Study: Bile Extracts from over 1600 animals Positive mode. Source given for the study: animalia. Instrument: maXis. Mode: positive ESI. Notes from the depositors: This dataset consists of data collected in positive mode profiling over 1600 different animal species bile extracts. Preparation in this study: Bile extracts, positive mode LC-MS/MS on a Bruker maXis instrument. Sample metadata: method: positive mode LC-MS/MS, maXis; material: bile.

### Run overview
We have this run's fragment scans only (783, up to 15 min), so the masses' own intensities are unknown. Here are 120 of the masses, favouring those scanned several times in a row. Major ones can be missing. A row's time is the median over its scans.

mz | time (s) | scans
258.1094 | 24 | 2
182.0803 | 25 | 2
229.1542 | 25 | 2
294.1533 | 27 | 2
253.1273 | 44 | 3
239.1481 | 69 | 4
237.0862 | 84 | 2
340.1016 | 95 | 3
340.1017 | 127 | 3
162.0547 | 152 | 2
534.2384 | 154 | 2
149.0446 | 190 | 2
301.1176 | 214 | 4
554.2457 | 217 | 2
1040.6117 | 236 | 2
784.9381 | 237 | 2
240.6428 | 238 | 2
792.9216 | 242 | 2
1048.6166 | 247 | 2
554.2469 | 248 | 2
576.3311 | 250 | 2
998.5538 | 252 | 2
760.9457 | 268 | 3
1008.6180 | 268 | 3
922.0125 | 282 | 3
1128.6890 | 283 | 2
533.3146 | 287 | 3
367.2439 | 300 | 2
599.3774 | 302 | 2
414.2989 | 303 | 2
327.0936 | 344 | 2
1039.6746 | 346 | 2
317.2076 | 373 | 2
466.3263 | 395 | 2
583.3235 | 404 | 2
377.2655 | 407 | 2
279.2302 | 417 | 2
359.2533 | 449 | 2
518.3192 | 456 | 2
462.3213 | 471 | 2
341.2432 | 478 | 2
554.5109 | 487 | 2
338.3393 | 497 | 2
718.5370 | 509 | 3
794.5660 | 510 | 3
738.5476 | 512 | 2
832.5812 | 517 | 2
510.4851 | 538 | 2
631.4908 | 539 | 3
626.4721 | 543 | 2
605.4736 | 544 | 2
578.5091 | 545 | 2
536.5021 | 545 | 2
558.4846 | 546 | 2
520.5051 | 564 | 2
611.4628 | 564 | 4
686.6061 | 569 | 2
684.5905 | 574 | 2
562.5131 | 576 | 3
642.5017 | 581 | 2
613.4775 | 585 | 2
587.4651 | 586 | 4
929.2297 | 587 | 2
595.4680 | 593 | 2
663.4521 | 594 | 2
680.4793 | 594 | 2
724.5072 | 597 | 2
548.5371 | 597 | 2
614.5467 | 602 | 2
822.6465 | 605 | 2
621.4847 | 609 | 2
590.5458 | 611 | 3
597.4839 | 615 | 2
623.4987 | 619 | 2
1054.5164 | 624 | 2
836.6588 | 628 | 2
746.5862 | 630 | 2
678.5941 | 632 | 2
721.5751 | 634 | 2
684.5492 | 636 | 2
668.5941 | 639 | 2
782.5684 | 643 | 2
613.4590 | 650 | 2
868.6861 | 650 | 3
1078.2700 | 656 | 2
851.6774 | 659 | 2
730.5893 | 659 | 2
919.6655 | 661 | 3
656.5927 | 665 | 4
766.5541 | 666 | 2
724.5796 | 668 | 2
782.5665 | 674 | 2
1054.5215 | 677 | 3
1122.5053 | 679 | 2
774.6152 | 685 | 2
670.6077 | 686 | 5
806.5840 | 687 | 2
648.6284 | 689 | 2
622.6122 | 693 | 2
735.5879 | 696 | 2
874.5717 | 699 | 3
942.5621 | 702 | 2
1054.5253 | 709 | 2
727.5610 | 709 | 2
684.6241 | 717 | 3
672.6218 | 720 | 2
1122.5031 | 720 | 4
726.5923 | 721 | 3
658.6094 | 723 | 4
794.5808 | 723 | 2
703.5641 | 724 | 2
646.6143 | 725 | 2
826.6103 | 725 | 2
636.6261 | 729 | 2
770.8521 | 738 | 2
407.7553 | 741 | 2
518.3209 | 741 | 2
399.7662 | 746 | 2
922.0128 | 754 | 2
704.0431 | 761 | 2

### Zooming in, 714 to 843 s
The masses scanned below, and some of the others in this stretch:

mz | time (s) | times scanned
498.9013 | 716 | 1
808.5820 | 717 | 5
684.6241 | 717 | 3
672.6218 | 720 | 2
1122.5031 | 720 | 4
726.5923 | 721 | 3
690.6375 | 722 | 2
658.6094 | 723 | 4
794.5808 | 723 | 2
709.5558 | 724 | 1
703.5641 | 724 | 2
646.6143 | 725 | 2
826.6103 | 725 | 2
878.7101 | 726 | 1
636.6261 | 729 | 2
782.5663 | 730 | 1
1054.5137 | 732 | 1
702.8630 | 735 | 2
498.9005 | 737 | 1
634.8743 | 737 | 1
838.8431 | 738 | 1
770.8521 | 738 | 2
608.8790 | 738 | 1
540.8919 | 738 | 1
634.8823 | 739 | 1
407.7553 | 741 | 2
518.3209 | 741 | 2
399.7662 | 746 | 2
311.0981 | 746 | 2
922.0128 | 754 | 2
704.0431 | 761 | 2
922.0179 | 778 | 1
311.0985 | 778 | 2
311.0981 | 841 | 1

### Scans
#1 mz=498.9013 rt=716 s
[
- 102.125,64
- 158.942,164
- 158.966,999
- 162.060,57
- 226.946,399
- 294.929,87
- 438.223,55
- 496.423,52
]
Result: Likely salt cluster ion. A better scan would help confirm this. (p = 0.77)

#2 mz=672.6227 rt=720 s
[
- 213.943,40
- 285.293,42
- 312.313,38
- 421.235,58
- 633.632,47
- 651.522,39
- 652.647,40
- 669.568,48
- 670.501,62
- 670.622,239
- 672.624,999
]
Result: Best ion formula, uncertain: C42H83NNaO3+. This ion alone may not settle the call.

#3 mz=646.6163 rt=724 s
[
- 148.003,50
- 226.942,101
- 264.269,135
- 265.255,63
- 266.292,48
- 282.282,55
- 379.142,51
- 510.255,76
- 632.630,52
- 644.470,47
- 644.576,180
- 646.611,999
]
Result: Best ion formula, uncertain: C40H81NNaO3+. This ion alone may not settle the call.

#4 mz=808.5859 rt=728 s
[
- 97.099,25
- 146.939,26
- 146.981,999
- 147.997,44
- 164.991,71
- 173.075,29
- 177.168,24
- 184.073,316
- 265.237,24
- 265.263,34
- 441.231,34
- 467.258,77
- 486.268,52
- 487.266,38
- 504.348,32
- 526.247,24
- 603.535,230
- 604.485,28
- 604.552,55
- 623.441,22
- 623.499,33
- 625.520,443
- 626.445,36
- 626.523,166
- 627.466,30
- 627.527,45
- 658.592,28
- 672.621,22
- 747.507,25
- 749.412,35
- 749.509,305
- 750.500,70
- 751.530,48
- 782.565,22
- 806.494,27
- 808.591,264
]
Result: The ion is C44H84NNaO8P+. (p = 0.95). Class: Glycerophospholipids.
Annotated peaks:
  146.981 C2H5NaO4P+
  164.991 C2H7NaO5P+
  749.509 C41H75NaO8P+
  750.500 C40H74NNaO8P+
  751.530 C41H77NaO8P+

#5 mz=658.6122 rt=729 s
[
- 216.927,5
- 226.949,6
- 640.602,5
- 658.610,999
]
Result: The ion is C41H81NNaO3+. This ion alone may not settle the call.

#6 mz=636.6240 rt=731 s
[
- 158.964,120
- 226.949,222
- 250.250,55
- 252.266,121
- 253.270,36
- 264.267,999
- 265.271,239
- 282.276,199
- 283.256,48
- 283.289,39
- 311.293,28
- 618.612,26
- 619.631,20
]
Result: [M+H]+ of Cer 18:1;O2/23:0, C41H81NO3 (rule-based lipid annotation).
Annotated peaks:
  250.250 C17H32N+
  252.266 C17H34N+
  264.267 C18H34N+
  282.276 C18H36NO+

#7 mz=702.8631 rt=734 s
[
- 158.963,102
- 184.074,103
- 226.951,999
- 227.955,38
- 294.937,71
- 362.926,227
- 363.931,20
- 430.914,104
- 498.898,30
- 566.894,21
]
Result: Likely salt cluster ion. A better scan would help confirm this. (p = 0.61)

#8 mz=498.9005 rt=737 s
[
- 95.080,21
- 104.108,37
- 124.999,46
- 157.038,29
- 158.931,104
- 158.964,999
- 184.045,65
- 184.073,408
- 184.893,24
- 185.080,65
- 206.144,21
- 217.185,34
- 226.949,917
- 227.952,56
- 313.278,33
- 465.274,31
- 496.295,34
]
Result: Likely salt cluster ion. (p = 0.80)

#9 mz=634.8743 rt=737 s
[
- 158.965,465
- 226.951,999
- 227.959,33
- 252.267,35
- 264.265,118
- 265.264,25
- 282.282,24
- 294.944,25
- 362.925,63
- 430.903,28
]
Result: Likely salt cluster ion. (p = 0.80)

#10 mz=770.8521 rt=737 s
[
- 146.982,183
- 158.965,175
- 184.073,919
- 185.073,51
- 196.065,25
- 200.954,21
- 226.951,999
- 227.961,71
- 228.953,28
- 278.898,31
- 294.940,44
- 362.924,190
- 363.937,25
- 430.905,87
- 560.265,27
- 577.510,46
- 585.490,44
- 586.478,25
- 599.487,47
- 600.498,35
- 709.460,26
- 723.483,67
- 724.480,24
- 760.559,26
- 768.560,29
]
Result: Likely salt cluster ion. A better scan would help confirm this. (p = 0.88)

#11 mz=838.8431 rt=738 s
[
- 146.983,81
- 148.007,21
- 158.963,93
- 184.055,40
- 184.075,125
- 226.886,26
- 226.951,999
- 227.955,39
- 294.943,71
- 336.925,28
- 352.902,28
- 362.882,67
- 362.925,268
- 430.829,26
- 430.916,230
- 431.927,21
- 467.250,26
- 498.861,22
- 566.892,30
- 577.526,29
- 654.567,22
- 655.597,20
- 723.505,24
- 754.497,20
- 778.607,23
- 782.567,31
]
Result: Likely salt cluster ion. (p = 0.89)

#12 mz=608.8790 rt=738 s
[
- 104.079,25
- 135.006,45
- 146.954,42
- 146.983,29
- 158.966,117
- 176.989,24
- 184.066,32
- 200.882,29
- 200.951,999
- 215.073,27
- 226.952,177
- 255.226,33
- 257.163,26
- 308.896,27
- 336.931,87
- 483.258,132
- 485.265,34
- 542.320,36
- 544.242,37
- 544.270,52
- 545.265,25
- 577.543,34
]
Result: Likely inorganic or metal-containing ion. (p = 0.80)

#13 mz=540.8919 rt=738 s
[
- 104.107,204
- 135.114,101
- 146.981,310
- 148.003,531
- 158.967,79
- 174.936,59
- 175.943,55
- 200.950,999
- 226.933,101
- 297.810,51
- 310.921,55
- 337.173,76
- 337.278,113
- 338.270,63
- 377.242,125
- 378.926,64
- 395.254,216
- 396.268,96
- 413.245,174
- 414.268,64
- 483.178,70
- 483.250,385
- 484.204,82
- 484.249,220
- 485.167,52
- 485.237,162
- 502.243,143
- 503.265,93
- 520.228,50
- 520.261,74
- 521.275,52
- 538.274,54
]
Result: Likely inorganic or metal-containing ion. A better scan would help confirm this. (p = 0.60)

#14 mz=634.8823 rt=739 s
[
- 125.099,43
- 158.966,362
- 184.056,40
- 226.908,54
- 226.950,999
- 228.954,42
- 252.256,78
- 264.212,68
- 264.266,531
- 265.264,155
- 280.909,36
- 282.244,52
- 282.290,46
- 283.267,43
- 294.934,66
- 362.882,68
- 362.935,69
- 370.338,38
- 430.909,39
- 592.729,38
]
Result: Likely inorganic or metal-containing ion. A better scan would help confirm this. (p = 0.74)

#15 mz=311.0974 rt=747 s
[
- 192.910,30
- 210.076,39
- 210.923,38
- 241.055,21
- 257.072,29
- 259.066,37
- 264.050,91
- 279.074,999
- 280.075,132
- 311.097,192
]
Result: Tentatively COC(=O)c1cccnc1Nc1cccc(C(F)(F)F)c1C (C15H13F3N2O2, [M+H]+). (p = 0.53).
Chance of each structure for C15H13F3N2O2 [M+H]+:
  53% COC(=O)c1cccnc1Nc1cccc(C(F)(F)F)c1C
  47% other
Annotated peaks:
  279.074 C14H10F3N2O+
  311.097 C15H14F3N2O2+ precursor

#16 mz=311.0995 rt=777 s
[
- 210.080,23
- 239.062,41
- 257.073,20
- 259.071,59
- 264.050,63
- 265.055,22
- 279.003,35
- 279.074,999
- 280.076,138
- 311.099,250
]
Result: Tentatively COC(=O)c1cccnc1Nc1cccc(C(F)(F)F)c1C (C15H13F3N2O2, [M+H]+). (p = 0.54).
Chance of each structure for C15H13F3N2O2 [M+H]+:
  54% COC(=O)c1cccnc1Nc1cccc(C(F)(F)F)c1C
  46% other
Annotated peaks:
  239.062 C11H9F2N2O2+
  279.074 C14H10F3N2O+
  311.099 C15H14F3N2O2+ precursor

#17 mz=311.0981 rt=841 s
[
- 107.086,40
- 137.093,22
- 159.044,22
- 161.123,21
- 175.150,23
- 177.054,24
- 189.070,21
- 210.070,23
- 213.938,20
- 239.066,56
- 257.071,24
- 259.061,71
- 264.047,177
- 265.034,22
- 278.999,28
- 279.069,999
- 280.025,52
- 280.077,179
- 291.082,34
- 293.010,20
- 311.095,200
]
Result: Neutral losses: CH4O to 279.069. Candidate ion formulas, none certain: C12H15N4O6+ 0.18. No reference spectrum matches.

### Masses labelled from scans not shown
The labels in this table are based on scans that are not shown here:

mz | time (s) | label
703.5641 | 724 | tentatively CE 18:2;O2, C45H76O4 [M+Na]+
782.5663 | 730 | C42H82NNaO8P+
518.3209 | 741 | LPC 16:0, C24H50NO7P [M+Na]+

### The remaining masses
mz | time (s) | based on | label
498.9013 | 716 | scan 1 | probably a salt cluster ion
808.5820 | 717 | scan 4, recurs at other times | C44H84NNaO8P+ (perhaps background, or a peak's tail)
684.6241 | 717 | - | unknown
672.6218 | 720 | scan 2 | tentatively C42H83NNaO3+
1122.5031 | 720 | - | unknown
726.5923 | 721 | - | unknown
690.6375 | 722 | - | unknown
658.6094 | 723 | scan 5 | probably C41H81NNaO3+
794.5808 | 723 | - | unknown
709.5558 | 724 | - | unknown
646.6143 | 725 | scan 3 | tentatively C40H81NNaO3+
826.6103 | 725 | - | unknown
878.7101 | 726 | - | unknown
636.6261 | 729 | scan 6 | Cer 18:1;O2/23:0, C41H81NO3 [M+H]+
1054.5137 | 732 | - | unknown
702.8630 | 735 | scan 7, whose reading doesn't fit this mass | unknown
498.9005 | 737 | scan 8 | probably a salt cluster ion
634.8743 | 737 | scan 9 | probably a salt cluster ion
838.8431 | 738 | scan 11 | probably a salt cluster ion
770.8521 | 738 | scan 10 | probably a salt cluster ion
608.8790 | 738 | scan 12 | probably an inorganic or metal-containing ion
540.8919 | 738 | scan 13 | probably an inorganic or metal-containing ion
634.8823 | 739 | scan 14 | probably an inorganic or metal-containing ion
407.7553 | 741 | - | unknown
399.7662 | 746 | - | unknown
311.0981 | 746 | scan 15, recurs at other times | tentatively COC(=O)c1cccnc1Nc1cccc(C(F)(F)F)c1C, C15H13F3N2O2 [M+H]+ (perhaps background, or a peak's tail)
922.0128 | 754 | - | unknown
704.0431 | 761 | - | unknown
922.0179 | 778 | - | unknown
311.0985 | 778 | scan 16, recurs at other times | tentatively COC(=O)c1cccnc1Nc1cccc(C(F)(F)F)c1C, C15H13F3N2O2 [M+H]+ (perhaps background, or a peak's tail)
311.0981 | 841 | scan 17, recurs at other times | unknown (perhaps background, or a peak's tail)